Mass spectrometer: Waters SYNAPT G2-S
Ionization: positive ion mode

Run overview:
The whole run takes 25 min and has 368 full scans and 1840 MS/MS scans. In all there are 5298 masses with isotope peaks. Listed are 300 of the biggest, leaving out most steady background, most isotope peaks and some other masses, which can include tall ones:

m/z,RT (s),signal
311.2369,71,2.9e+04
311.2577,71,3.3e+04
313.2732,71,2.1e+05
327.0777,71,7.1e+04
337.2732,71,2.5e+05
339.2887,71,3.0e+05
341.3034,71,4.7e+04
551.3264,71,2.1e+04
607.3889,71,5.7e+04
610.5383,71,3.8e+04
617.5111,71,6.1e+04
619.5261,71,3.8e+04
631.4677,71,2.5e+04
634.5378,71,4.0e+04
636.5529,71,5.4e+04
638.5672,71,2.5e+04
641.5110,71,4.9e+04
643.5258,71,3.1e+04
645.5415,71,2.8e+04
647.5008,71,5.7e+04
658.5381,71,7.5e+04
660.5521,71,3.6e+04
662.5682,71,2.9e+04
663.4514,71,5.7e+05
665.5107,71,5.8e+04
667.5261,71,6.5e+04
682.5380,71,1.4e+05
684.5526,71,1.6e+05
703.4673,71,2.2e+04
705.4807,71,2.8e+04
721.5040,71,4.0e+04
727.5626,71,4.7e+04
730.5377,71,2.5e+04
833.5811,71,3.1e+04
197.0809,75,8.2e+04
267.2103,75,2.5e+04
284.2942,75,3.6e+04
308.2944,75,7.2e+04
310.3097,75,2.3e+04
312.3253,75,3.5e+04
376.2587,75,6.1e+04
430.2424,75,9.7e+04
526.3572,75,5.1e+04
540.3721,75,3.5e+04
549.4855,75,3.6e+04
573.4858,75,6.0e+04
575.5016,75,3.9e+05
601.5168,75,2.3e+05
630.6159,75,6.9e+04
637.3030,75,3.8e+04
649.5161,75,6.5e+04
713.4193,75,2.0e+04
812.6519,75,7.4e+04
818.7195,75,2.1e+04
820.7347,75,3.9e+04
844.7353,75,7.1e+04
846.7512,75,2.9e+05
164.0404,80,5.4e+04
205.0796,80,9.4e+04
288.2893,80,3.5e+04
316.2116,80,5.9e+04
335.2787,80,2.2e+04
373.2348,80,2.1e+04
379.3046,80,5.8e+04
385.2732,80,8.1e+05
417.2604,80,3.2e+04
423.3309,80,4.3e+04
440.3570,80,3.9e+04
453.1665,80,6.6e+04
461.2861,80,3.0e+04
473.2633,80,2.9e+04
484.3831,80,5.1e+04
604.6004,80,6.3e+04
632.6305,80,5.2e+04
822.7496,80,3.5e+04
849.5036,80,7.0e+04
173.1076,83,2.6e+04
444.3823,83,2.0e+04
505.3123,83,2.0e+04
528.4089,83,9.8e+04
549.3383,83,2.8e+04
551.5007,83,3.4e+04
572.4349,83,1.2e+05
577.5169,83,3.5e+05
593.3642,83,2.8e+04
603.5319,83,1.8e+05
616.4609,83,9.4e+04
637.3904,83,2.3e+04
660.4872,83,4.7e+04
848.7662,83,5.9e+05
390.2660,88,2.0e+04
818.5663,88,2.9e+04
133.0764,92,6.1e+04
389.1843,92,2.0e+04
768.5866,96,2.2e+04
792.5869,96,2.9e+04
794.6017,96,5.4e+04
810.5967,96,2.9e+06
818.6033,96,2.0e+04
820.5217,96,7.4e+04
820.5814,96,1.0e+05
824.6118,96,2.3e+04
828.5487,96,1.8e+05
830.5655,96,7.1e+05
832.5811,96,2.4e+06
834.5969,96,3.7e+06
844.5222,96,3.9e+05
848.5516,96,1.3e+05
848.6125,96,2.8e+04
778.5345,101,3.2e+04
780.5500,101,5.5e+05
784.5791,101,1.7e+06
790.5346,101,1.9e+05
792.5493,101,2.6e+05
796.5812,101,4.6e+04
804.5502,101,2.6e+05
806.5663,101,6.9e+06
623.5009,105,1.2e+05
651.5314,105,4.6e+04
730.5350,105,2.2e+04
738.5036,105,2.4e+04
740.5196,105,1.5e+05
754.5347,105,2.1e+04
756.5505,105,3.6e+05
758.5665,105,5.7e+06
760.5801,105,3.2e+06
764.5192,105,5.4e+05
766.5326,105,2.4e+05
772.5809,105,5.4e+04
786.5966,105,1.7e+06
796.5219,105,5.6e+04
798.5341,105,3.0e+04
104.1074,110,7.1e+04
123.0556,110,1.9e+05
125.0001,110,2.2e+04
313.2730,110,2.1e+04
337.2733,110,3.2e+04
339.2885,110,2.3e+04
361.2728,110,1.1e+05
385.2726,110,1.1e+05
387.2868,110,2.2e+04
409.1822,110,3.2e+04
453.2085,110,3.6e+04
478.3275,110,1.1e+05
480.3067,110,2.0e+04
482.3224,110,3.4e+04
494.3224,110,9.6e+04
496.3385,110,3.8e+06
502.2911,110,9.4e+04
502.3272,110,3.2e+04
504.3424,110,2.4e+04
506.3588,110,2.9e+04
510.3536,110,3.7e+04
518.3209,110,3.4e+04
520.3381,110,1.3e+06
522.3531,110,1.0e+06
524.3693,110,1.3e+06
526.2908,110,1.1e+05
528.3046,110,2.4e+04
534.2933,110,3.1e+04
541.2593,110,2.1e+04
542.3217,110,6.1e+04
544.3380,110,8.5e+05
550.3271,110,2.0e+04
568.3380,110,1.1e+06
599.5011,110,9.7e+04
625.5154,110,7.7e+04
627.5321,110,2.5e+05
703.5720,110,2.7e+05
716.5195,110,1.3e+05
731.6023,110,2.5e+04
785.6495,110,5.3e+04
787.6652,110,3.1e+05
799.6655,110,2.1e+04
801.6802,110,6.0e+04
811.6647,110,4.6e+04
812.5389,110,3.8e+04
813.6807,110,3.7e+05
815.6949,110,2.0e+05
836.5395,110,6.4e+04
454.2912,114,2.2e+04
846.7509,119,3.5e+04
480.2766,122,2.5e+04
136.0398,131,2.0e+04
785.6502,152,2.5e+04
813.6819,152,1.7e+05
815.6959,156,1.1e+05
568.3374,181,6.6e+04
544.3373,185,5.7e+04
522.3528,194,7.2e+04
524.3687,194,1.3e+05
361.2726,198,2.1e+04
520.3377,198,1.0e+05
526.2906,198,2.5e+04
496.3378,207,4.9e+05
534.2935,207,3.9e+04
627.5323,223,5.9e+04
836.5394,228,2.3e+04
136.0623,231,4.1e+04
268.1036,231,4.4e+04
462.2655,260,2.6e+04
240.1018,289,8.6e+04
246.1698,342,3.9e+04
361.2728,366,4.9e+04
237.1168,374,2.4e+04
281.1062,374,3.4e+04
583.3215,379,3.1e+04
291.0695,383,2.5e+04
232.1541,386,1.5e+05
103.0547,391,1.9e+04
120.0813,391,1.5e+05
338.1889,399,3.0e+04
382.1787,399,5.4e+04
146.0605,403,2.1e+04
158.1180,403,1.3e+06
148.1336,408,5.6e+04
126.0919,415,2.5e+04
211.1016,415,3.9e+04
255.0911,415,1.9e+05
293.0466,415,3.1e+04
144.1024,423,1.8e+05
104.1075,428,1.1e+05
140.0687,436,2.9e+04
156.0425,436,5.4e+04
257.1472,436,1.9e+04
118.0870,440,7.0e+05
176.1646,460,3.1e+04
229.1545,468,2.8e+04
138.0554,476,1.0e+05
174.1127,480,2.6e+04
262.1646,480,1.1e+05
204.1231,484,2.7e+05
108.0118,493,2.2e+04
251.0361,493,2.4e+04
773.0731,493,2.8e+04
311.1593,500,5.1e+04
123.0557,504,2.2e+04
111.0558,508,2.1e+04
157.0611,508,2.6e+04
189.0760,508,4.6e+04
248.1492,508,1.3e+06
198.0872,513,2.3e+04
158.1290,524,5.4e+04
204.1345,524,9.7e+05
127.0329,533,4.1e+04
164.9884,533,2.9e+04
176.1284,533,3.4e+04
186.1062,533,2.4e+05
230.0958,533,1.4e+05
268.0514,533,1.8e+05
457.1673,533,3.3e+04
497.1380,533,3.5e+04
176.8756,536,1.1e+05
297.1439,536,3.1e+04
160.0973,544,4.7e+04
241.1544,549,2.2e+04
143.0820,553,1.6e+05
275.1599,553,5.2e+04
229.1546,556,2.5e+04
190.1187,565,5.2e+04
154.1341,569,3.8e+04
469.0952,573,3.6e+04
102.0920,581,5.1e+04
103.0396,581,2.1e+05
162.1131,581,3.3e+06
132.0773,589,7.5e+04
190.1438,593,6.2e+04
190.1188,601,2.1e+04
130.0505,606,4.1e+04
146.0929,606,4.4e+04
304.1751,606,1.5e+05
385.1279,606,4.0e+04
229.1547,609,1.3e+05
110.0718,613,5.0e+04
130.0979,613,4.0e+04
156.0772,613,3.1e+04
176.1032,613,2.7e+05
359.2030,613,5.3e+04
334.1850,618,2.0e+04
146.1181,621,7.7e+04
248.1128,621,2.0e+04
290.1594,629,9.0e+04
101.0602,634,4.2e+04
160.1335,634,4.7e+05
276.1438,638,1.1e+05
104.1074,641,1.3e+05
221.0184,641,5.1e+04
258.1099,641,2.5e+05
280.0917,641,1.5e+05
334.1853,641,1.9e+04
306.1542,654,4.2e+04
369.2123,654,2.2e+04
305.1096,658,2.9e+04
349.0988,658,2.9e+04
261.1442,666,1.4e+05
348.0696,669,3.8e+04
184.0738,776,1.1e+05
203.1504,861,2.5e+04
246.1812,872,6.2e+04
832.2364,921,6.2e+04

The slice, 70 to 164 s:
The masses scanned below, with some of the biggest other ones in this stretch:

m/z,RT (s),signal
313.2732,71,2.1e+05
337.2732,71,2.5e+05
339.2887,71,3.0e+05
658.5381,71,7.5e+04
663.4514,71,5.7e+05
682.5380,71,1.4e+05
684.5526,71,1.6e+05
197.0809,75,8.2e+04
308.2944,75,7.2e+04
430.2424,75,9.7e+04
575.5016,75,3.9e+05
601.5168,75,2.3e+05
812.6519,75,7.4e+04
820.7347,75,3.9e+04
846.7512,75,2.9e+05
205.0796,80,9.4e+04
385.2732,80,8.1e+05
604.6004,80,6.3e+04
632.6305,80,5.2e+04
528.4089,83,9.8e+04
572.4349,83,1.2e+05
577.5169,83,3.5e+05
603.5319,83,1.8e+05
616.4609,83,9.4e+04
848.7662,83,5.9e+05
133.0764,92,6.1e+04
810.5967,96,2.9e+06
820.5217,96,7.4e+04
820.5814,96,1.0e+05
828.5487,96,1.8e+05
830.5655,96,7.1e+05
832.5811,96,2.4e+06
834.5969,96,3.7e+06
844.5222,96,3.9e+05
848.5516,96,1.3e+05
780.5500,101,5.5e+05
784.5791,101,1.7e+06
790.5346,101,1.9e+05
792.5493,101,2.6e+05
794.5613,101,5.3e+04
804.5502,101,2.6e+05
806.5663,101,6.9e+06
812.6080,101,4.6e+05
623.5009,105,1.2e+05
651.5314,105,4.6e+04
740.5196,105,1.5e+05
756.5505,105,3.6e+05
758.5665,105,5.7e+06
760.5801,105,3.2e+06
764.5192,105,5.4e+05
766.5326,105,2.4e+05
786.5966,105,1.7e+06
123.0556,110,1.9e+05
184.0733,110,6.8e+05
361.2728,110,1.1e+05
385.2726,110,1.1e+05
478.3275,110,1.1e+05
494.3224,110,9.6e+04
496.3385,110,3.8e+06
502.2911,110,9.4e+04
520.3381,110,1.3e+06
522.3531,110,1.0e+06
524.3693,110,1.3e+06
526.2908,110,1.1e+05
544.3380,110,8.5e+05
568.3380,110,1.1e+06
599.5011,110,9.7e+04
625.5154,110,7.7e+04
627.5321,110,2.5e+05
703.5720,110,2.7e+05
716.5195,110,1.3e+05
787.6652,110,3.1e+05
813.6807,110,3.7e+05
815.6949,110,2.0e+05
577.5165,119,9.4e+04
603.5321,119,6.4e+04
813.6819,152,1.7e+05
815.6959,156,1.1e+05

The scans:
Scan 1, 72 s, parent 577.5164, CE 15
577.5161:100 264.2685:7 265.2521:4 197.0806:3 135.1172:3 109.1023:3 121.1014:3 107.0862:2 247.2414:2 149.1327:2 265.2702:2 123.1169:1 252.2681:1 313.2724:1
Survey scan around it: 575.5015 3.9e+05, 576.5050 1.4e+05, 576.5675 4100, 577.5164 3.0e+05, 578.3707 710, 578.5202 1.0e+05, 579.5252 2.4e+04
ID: Tentative composition C37H69O4+. (p = 0.62).
Peak formulas, by exact mass: 577.5161 precursor | 313.2724 C19H37O3+ | 265.2521 C18H33O+ | 247.2414 C18H31+ | 197.0806 C10H13O4+ | 149.1327 C11H17+ | 135.1172 C10H15+ | 123.1169 C9H15+ | 121.1014 C9H13+ | 109.1023 C8H13+ | 107.0862 C8H11+

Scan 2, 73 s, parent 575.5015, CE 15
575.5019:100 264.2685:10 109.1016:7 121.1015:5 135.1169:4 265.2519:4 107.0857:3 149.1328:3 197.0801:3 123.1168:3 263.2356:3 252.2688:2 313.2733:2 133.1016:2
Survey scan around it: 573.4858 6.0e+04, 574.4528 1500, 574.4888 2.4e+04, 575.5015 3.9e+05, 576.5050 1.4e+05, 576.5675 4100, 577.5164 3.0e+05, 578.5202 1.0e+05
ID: Ion formula C37H67O4+; adduct and structure open. (p = 0.96). Class: Glycerolipids.
Peak formulas, by exact mass: 575.5019 precursor | 313.2733 C19H37O3+ | 265.2519 C18H33O+ | 263.2356 C18H31O+ | 197.0801 C10H13O4+ | 149.1328 C11H17+ | 135.1169 C10H15+ | 133.1016 C10H13+ | 123.1168 C9H15+ | 121.1015 C9H13+ | 109.1016 C8H13+ | 107.0857 C8H11+

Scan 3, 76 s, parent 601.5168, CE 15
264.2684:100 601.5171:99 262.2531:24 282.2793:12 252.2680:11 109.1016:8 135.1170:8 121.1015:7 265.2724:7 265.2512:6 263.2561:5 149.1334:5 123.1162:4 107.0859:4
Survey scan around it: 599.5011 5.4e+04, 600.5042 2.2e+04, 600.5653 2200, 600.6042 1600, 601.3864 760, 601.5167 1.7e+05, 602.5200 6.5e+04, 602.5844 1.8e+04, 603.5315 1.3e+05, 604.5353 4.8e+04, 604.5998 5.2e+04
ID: Tentative composition C39H69O4+. The call may need more than this one scan. Much of the strong signal is not assigned to this ion.

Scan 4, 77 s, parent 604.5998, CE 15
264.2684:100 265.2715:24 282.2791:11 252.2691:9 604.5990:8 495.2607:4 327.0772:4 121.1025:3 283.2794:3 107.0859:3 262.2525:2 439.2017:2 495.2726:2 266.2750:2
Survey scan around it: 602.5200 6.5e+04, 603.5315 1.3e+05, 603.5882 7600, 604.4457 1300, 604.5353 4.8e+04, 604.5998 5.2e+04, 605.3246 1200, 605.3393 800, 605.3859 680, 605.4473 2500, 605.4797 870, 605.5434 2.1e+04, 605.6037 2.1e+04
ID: Probably Cer 40:1;O2, C40H79NO3, as [M+H-H2O]+. (p = 0.75) The spectrum may be mixed.
Peak formulas, by exact mass: 604.5990 precursor | 282.2791 C18H36NO+ | 264.2684 C18H34N+ | 252.2691 C17H34N+

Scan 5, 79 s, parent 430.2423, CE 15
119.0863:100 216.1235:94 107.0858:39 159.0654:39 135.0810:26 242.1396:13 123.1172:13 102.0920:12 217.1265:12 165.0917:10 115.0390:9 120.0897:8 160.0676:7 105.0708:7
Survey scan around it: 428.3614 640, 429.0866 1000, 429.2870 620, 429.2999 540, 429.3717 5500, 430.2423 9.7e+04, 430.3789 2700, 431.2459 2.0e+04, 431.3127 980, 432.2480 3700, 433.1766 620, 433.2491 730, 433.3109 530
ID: Likely COC(=O)CCC(=O)OCCN1C(C)(C)CC(OC(=O)CCC(=O)OC)CC1(C)C (C21H35NO8, [M+H]+). This scan alone may not settle the call. (p = 0.73).
Peak formulas, by exact mass: 242.1396 C12H20NO4+ | 216.1235 C10H18NO4+ | 165.0917 C10H13O2+ | 159.0654 C7H11O4+ | 135.0810 C9H11O+ | 123.1172 C9H15+ | 119.0863 C9H11+ | 115.0390 C5H7O3+ | 107.0858 C8H11+ | 105.0708 C8H9+ | 102.0920 C5H12NO+
Ranked candidates for C21H35NO8 [M+H]+: COC(=O)CCC(=O)OCCN1C(C)(C)CC(OC(=O)CCC(=O)OC)CC1(C)C 73% | something else 27%

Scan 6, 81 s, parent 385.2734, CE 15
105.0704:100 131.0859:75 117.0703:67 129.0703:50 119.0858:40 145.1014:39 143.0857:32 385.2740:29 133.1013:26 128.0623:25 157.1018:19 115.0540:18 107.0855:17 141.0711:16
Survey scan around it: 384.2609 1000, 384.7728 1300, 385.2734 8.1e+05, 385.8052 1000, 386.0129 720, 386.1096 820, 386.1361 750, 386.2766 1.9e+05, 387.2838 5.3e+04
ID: Level 4: C25H37O3+.
Peak formulas, by exact mass: 385.2740 precursor | 157.1018 C12H13+ | 145.1014 C11H13+ | 143.0857 C11H11+ | 141.0711 C11H9+ | 133.1013 C10H13+ | 131.0859 C10H11+ | 129.0703 C10H9+ | 128.0623 C10H8+• | 119.0858 C9H11+ | 117.0703 C9H9+ | 115.0540 C9H7+ | 107.0855 C8H11+ | 105.0704 C8H9+

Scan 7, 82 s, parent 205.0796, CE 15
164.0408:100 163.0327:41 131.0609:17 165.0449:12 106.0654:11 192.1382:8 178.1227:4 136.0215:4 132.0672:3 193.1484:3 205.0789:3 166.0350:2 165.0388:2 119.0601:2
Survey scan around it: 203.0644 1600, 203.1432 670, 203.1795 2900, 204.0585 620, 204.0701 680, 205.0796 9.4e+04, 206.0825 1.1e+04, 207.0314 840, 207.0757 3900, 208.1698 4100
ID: C11H13N2S+; most likely C11H12N2S as [M+H]+. No structure assigned. (p = 0.96).
Peak formulas, by exact mass: 205.0789 precursor | 164.0408 C8H8N2S+• | 163.0327 C8H7N2S+ loss of C3H6 | 136.0215 C7H6NS+ loss of C4H7N | 131.0609 C8H7N2+ loss of C3H6S | 106.0654 C7H8N+ loss of C4H5NS
Ranked candidates for C11H12N2S [M+H]+: 6-methyl-2-prop-2-enylsulfanyl-1H-benzimidazole, C=CCSc1nc2ccc(C)cc2[nH]1 21% | 4-methyl-2-prop-2-enylsulfanyl-1H-benzimidazole, C=CCSc1nc2c(C)cccc2[nH]1 4% | something else 75%

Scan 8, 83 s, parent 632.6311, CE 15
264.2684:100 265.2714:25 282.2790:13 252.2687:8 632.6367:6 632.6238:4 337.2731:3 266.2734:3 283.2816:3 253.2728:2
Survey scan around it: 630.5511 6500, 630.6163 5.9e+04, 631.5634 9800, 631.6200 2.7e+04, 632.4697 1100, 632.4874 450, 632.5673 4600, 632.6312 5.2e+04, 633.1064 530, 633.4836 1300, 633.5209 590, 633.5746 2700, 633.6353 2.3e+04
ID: ceramide; Cer 18:1;O2/24:0; C42H83NO3; [M+H-H2O]+.
Peak formulas, by exact mass: 632.6367 precursor | 282.2790 C18H36NO+ | 264.2684 C18H34N+ | 252.2687 C17H34N+

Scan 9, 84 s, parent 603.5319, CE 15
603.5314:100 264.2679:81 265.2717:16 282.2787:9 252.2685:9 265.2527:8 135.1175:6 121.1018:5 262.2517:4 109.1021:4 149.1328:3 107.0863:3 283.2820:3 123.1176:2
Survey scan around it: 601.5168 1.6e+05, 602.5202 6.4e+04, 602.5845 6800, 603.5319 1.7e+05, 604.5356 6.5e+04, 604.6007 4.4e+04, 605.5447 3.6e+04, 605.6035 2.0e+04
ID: Tentative composition C39H71O4+. This scan alone may not settle the call.

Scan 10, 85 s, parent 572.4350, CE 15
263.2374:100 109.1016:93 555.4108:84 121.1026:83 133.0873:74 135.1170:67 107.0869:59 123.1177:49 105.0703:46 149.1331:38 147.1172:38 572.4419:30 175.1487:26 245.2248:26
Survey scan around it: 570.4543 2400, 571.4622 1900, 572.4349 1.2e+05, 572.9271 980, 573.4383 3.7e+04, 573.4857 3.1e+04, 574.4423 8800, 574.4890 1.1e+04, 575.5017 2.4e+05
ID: C28H62NO10+; most likely C28H58O10 as [M+NH4]+. No structure assigned. This scan alone may not settle the call. (p = 0.70).
Peak formulas, by exact mass: 572.4419 precursor | 555.4108 C28H59O10+ loss of NH3 | 263.2374 C18H31O+ | 175.1487 C13H19+ | 149.1331 C11H17+ | 147.1172 C11H15+ | 135.1170 C10H15+ | 133.0873 C6H13O3+ | 123.1177 C9H15+ | 121.1026 C9H13+ | 109.1016 C8H13+ | 107.0869 C8H11+ | 105.0703 C8H9+
Ranked candidates for C28H58O10 [M+NH4]+: CCCCCCCCCCOCCOCCOCCOCCOCCOCCOCCOCCOCCO 24% | something else 76%

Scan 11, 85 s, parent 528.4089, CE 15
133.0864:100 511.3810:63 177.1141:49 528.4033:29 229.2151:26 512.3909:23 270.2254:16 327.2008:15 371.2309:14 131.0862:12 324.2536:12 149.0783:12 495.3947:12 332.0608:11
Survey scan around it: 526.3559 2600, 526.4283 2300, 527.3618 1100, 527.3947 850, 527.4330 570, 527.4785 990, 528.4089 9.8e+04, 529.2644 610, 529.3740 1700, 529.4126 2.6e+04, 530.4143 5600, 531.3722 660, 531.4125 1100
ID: Tentative composition C26H58NO9+. (p = 0.75).
Peak formulas, by exact mass: 371.2309 C16H35O9+ | 327.2008 C14H31O8+ | 229.2151 C14H29O2+ | 177.1141 C11H15NO+• | 133.0864 C6H13O3+ | 131.0862 C10H11+

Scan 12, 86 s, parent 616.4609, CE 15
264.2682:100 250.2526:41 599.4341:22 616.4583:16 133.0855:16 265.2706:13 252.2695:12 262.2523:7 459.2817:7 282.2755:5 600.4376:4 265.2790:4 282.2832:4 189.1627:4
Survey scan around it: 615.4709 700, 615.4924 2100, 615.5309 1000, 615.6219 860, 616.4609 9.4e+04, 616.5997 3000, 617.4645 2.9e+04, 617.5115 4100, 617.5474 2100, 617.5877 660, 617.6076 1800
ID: Ion formula C30H66NO11+; adduct and structure open. (p = 0.97). Class: Organooxygen compounds. This scan alone may not settle the call.
Peak formulas, by exact mass: 616.4583 precursor | 599.4341 C30H63O11+ loss of NH3 | 459.2817 C20H43O11+ | 264.2682 C18H34N+ | 262.2523 C18H32N+ | 252.2695 C17H34N+ | 250.2526 C17H32N+ | 133.0855 C6H13O3+

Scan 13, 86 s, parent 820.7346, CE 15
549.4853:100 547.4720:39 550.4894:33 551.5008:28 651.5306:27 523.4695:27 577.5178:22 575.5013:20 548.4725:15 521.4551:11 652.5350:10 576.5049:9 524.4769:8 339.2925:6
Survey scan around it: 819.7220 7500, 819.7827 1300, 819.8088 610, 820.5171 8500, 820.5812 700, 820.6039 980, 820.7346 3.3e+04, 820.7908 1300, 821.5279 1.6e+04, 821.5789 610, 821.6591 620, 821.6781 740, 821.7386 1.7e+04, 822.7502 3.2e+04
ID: Level 3: TG 48:2 | C51H94O6 | [M+NH4]+.
Peak formulas, by exact mass: 577.5178 C37H69O4+ | 575.5013 C37H67O4+ | 551.5008 C35H67O4+ | 549.4853 C35H65O4+ | 547.4720 C35H63O4+ | 523.4695 C33H63O4+ | 521.4551 C33H61O4+

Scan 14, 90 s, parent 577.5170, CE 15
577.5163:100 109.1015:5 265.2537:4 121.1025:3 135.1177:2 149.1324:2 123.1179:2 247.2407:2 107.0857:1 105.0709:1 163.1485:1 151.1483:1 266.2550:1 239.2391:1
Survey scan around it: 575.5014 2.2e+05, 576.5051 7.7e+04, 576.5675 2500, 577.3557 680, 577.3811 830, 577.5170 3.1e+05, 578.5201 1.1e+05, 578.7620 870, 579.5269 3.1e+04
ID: Tentative composition C37H69O4+. (p = 0.79).
Peak formulas, by exact mass: 577.5163 precursor | 265.2537 C18H33O+ | 247.2407 C18H31+ | 239.2391 C16H31O+ | 163.1485 C12H19+ | 151.1483 C11H19+ | 149.1324 C11H17+ | 135.1177 C10H15+ | 123.1179 C9H15+ | 121.1025 C9H13+ | 109.1015 C8H13+ | 107.0857 C8H11+ | 105.0709 C8H9+

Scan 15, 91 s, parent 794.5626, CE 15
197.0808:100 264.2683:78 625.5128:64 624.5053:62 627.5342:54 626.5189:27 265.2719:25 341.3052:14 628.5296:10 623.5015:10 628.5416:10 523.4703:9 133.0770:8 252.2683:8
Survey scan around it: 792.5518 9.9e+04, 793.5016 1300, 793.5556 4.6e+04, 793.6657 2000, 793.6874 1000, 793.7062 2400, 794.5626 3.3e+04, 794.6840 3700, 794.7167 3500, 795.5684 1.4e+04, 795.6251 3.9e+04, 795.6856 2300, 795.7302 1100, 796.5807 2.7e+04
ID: No formula scored well. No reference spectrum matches.

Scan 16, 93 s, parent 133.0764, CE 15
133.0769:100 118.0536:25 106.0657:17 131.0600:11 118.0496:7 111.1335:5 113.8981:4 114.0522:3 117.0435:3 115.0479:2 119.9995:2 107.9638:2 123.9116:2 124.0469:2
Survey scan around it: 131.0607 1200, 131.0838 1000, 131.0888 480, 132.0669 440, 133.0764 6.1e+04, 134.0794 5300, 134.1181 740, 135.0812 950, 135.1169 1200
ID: Tentatively 5-Methylbenzimidazole, Cc1ccc2nc[nH]c2c1 (C8H8N2, [M+H]+). This scan alone may not settle the call. (p = 0.66).
Peak formulas, by exact mass: 133.0769 precursor | 118.0536 C7H6N2+• | 106.0657 C7H8N+ loss of HCN
Ranked candidates for C8H8N2 [M+H]+: 5-Methylbenzimidazole, Cc1ccc2nc[nH]c2c1 66% | 4-methyl-1H-benzimidazole, Cc1cccc2[nH]cnc12 7% | something else 27%

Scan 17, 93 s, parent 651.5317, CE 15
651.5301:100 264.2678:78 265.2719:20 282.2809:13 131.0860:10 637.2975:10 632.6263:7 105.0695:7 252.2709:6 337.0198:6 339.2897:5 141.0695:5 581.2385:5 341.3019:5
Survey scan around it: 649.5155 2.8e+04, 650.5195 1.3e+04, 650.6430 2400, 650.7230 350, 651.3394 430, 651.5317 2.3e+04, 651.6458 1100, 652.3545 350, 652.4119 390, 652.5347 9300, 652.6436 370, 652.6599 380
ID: Small ions: 141.0695 C11H9+, 131.0860 C10H11+, 105.0695 C8H9+. No formula scored well. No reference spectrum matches.

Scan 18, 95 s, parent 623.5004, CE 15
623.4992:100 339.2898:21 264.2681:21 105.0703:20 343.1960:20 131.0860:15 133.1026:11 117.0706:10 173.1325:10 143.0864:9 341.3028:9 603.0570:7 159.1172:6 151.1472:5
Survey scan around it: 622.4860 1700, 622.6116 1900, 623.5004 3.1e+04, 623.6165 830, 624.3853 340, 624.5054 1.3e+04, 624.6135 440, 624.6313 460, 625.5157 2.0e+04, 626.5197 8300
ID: Small ions: 173.1325 C13H17+, 159.1172 C12H15+, 143.0864 C11H11+, 131.0860 C10H11+, 117.0706 C9H9+, 105.0703 C8H9+. No formula scored well. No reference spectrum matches.

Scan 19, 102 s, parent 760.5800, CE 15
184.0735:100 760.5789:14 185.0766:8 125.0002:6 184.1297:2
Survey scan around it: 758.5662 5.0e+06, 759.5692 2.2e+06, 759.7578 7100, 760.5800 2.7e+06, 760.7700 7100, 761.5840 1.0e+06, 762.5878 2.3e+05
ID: Probably PC 34:2, C42H80NO8P, as [M+H]+. The selected precursor is its M+2 isotope peak. (p = 0.76)

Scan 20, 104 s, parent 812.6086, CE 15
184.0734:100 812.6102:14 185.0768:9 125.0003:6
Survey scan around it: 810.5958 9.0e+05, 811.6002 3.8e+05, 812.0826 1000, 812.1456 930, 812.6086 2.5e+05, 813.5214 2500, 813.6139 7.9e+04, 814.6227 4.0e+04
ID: Lipid PC 38:3 (C46H86NO8P, [M+H]+); chains and positions are not fixed. This scan alone may not settle the call. (p = 0.93).
Peak formulas, by exact mass: 812.6102 precursor | 184.0734 C5H15NO4P+ | 125.0003 C2H6O4P+

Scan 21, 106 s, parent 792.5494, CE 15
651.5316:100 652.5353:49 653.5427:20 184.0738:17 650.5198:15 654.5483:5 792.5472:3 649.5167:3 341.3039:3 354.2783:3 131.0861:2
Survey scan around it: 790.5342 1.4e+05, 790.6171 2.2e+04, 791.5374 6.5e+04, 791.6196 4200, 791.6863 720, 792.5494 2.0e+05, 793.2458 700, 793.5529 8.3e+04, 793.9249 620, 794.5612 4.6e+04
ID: Ion formula C45H79NO8P+; adduct and structure open. (p = 0.95). Class: Glycerophospholipids.
Peak formulas, by exact mass: 792.5472 precursor | 184.0738 C5H15NO4P+

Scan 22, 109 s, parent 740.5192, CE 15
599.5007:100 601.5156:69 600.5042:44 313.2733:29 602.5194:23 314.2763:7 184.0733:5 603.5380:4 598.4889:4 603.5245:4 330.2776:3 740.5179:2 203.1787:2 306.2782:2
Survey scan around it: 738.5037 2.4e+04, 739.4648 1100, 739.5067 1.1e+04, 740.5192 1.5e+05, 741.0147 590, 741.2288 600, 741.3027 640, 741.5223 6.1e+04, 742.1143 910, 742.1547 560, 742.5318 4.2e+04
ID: Ion formula C41H75NO8P+; adduct and structure open. (p = 0.99).
Peak formulas, by exact mass: 740.5179 precursor | 603.5380 C39H71O4+ | 599.5007 C39H67O4+ | 313.2733 C19H37O3+ | 184.0733 C5H15NO4P+

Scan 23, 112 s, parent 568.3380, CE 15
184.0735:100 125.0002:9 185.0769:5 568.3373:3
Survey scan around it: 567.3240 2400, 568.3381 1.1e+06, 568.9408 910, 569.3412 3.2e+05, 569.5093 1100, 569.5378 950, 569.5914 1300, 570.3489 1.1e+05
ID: Probably LPC 22:6, C30H50NO7P, as [M+H]+. (p = 0.87).
Peak formulas, by exact mass: 568.3373 precursor | 184.0735 C5H15NO4P+ | 125.0002 C2H6O4P+

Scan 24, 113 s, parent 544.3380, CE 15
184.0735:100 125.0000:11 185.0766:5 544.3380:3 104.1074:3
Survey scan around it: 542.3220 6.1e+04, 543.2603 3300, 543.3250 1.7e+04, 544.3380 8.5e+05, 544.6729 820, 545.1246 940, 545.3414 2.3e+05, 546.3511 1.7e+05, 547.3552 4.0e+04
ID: C28H51NO7P+; most likely C28H50NO7P as [M+H]+. No structure assigned. (p = 0.97). Class: Glycerophospholipids.
Peak formulas, by exact mass: 544.3380 precursor | 184.0735 C5H15NO4P+ | 125.0000 C2H6O4P+

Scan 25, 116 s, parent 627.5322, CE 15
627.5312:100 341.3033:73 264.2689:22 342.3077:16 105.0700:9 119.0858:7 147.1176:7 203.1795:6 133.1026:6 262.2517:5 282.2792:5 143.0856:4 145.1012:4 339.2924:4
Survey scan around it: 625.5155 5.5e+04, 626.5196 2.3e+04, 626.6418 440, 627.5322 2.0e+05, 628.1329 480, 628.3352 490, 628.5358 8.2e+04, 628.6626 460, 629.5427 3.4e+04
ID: Tentative composition C41H71O4+.
Peak formulas, by exact mass: 627.5312 precursor | 341.3033 C21H41O3+ | 339.2924 C21H39O3+ | 203.1795 C15H23+ | 147.1176 C11H15+ | 145.1012 C11H13+ | 143.0856 C11H11+ | 133.1026 C10H13+ | 119.0858 C9H11+ | 105.0700 C8H9+

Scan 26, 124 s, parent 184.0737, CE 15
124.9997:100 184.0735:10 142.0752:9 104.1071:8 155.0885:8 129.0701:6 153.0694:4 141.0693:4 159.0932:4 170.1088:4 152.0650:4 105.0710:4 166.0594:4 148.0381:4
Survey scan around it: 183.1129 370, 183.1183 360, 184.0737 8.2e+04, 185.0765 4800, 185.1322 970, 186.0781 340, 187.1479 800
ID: Elutes with scan 23, whose fragments include this mass, so it may be a piece broken off in the ion source. From this scan alone: Ion formula C12H10NO+; adduct and structure open. Possibly formed in the source. Much of the strong signal is not assigned to this ion.

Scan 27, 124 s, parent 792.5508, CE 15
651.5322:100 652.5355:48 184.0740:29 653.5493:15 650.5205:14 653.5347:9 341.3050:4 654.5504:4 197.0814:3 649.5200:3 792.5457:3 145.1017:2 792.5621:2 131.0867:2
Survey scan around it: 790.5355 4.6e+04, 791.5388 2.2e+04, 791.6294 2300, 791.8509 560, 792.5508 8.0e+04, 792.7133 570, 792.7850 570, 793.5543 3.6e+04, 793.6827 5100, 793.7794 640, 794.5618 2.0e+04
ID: Ion formula C45H79NO8P+; adduct and structure open. (p = 1.00). Class: Glycerophospholipids.
Peak formulas, by exact mass: 792.5621 precursor | 792.5457 precursor | 653.5493 C43H73O4+ | 341.3050 C21H41O3+ | 184.0740 C5H15NO4P+

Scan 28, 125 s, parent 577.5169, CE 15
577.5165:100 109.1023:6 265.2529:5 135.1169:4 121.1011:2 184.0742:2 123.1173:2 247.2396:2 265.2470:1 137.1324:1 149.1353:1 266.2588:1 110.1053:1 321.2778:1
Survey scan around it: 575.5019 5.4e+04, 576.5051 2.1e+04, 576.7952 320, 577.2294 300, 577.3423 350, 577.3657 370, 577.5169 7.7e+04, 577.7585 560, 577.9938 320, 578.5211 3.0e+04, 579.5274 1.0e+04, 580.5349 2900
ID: Small ions: 137.1324 C10H17+, 135.1169 C10H15+, 123.1173 C9H15+, 121.1011 C9H13+, 109.1023 C8H13+. No formula scored well. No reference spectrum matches.

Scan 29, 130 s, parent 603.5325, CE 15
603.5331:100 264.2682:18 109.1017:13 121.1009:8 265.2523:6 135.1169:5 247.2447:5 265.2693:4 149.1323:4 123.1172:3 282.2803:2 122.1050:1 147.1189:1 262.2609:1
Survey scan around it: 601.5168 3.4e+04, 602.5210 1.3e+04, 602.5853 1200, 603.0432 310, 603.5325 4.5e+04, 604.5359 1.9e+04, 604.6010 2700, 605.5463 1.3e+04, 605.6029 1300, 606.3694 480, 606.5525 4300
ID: Tentative composition C39H71O4+. This scan alone may not settle the call. (p = 0.78).
Peak formulas, by exact mass: 603.5331 precursor | 265.2523 C18H33O+ | 149.1323 C11H17+ | 135.1169 C10H15+ | 123.1172 C9H15+ | 121.1009 C9H13+ | 109.1017 C8H13+

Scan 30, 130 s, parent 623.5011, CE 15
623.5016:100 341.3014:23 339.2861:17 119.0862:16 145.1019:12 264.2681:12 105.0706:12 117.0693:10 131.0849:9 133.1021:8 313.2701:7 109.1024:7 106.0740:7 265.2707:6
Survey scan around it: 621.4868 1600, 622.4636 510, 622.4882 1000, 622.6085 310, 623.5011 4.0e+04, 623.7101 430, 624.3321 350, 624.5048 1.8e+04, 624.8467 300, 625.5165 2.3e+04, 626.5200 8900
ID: Small ions: 145.1019 C11H13+, 133.1021 C10H13+, 119.0862 C9H11+, 109.1024 C8H13+, 105.0706 C8H9+. No formula scored well. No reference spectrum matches.

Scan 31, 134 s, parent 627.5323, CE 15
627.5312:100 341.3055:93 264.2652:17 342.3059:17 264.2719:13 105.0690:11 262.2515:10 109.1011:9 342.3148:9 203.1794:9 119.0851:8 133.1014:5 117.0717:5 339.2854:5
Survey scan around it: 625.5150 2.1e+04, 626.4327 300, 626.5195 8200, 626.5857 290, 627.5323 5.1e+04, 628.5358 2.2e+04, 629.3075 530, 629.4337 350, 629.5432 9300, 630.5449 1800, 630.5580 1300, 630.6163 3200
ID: Tentative composition C41H71O4+. (p = 0.58).
Peak formulas, by exact mass: 627.5312 precursor | 341.3055 C21H41O3+ | 203.1794 C15H23+ | 133.1014 C10H13+ | 119.0851 C9H11+ | 109.1011 C8H13+ | 105.0690 C8H9+

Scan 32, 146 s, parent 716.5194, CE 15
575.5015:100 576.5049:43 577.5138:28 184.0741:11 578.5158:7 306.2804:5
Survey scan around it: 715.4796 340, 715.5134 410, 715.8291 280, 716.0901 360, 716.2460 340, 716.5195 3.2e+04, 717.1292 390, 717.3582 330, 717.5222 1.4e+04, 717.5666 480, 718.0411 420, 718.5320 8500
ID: Ion formula C39H75NO8P+; adduct and structure open. (p = 1.00). Class: Glycerophospholipids.
Peak formulas, by exact mass: 575.5015 C37H67O4+ | 306.2804 C20H36NO+ | 184.0741 C5H15NO4P+

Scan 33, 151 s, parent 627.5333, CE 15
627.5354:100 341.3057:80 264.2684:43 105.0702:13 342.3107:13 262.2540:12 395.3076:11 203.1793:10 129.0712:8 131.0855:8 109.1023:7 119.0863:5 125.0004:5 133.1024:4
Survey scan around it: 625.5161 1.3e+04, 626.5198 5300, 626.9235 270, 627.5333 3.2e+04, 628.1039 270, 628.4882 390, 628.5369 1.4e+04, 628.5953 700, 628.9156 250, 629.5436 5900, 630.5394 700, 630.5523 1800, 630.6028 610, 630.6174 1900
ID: Small ions: 131.0855 C10H11+, 129.0712 C10H9+, 119.0863 C9H11+, 109.1023 C8H13+, 105.0702 C8H9+. No formula scored well. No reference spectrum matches.

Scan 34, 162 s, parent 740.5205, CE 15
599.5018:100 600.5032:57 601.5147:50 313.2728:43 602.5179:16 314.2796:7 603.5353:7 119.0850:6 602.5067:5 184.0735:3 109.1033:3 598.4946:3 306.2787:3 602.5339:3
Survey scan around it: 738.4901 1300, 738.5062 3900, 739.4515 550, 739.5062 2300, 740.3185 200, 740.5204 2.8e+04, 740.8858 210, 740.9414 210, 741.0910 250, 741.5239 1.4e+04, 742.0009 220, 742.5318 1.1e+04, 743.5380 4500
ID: Level 3: PE 36:4 | C41H74NO8P | [M+H]+.
Peak formulas, by exact mass: 603.5353 C39H71O4+ | 599.5018 C39H67O4+ | 313.2728 C19H37O3+ | 119.0850 C9H11+

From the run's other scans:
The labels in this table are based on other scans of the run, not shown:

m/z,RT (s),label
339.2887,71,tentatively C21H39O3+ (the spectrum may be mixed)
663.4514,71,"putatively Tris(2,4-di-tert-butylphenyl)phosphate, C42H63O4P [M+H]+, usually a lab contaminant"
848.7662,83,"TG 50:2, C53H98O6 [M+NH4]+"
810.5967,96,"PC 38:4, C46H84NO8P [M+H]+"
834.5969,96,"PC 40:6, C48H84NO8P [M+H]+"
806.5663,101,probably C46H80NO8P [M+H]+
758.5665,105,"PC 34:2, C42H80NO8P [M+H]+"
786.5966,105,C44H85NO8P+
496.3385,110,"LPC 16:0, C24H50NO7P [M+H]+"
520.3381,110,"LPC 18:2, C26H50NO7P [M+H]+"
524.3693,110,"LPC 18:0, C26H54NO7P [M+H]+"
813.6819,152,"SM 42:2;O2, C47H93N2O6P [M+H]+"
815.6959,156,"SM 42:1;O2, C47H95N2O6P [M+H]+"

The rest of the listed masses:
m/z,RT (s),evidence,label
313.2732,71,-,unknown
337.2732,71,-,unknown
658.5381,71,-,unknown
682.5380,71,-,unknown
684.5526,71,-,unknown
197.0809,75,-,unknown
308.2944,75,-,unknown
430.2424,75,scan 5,"likely COC(=O)CCC(=O)OCCN1C(C)(C)CC(OC(=O)CCC(=O)OC)CC1(C)C, C21H35NO8 [M+H]+, usually a lab contaminant"
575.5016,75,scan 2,C37H67O4+
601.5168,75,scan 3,tentatively C39H69O4+ (the spectrum may be mixed)
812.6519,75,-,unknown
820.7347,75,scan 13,"TG 48:2, C51H94O6 [M+NH4]+"
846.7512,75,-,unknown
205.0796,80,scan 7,probably C11H12N2S [M+H]+
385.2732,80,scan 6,C25H37O3+
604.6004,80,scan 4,"likely Cer 40:1;O2, C40H79NO3 [M+H-H2O]+ (the spectrum may be mixed)"
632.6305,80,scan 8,"Cer 18:1;O2/24:0, C42H83NO3 [M+H-H2O]+"
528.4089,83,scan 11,"tentatively C26H58NO9+, in a PEG-type series, so probably a contaminant"
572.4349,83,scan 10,"probably C28H58O10 [M+NH4]+, in a PEG-type series, so probably a contaminant"
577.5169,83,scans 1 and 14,tentatively C37H69O4+
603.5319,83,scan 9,tentatively C39H71O4+
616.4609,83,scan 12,"probably C30H66NO11+, in a PEG-type series, so probably a contaminant"
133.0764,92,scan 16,"tentatively 5-Methylbenzimidazole, C8H8N2 [M+H]+"
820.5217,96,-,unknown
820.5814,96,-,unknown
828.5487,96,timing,probably [M+Na]+ of the molecule that gives 806.5663 (C46H80NO8P)
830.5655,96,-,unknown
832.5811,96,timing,probably [M+Na]+ of the molecule that gives 810.5967 (PC 38:4)
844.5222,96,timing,probably [M+K]+ of the molecule that gives 806.5663 (C46H80NO8P)
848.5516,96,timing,probably [M+K]+ of the molecule that gives 810.5967 (PC 38:4)
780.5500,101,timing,probably [M+Na]+ of the molecule that gives 758.5665 (PC 34:2)
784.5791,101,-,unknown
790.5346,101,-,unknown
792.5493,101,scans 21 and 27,C45H79NO8P+
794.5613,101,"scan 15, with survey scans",probably an isotope peak of 792.5493
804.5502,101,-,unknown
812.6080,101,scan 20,"likely PC 38:3, C46H86NO8P [M+H]+"
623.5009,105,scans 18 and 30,unknown
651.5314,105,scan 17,unknown
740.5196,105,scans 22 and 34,"PE 36:4, C41H74NO8P [M+H]+"
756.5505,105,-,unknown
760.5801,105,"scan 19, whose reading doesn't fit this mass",unknown
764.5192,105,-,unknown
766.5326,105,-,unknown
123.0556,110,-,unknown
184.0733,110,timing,probably an in-source fragment of the molecule that gives 568.3380 (likely LPC 22:6)
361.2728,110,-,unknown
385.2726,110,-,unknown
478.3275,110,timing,probably [M+H-H2O]+ of the molecule that gives 496.3385 (LPC 16:0)
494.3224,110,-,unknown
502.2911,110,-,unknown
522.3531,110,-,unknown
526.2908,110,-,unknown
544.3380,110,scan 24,probably C28H50NO7P [M+H]+
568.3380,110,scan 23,"likely LPC 22:6, C30H50NO7P [M+H]+"
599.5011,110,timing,probably an in-source fragment of the molecule that gives 740.5196 (PE 36:4)
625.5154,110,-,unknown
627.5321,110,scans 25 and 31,tentatively C41H71O4+
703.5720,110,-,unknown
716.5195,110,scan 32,C39H75NO8P+
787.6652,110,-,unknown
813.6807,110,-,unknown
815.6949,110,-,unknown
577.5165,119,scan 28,unknown
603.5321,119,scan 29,tentatively C39H71O4+

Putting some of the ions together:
- At 96 s, 3 masses probably come from one molecule, PC 38:4 (C46H84NO8P): 810.5967 [M+H]+, 832.5811 [M+Na]+ and 848.5516 [M+K]+.
- At 101 s, 3 masses probably come from one molecule, C46H80NO8P: 806.5663 [M+H]+, 828.5487 [M+Na]+ and 844.5222 [M+K]+.
- At 105 s, 2 masses probably come from one molecule, PE 36:4 (C41H74NO8P): 740.5196 [M+H]+ and 599.5011 fragment.
- At 105 s, 2 masses probably come from one molecule, PC 34:2 (C42H80NO8P): 758.5665 [M+H]+ and 780.5500 [M+Na]+.
- At 110 s, 2 masses probably come from one molecule, likely LPC 22:6 (C30H50NO7P): 568.3380 [M+H]+ and 184.0733 fragment.
- At 110 s, 2 masses probably come from one molecule, LPC 16:0 (C24H50NO7P): 496.3385 [M+H]+ and 478.3275 [M+H-H2O]+.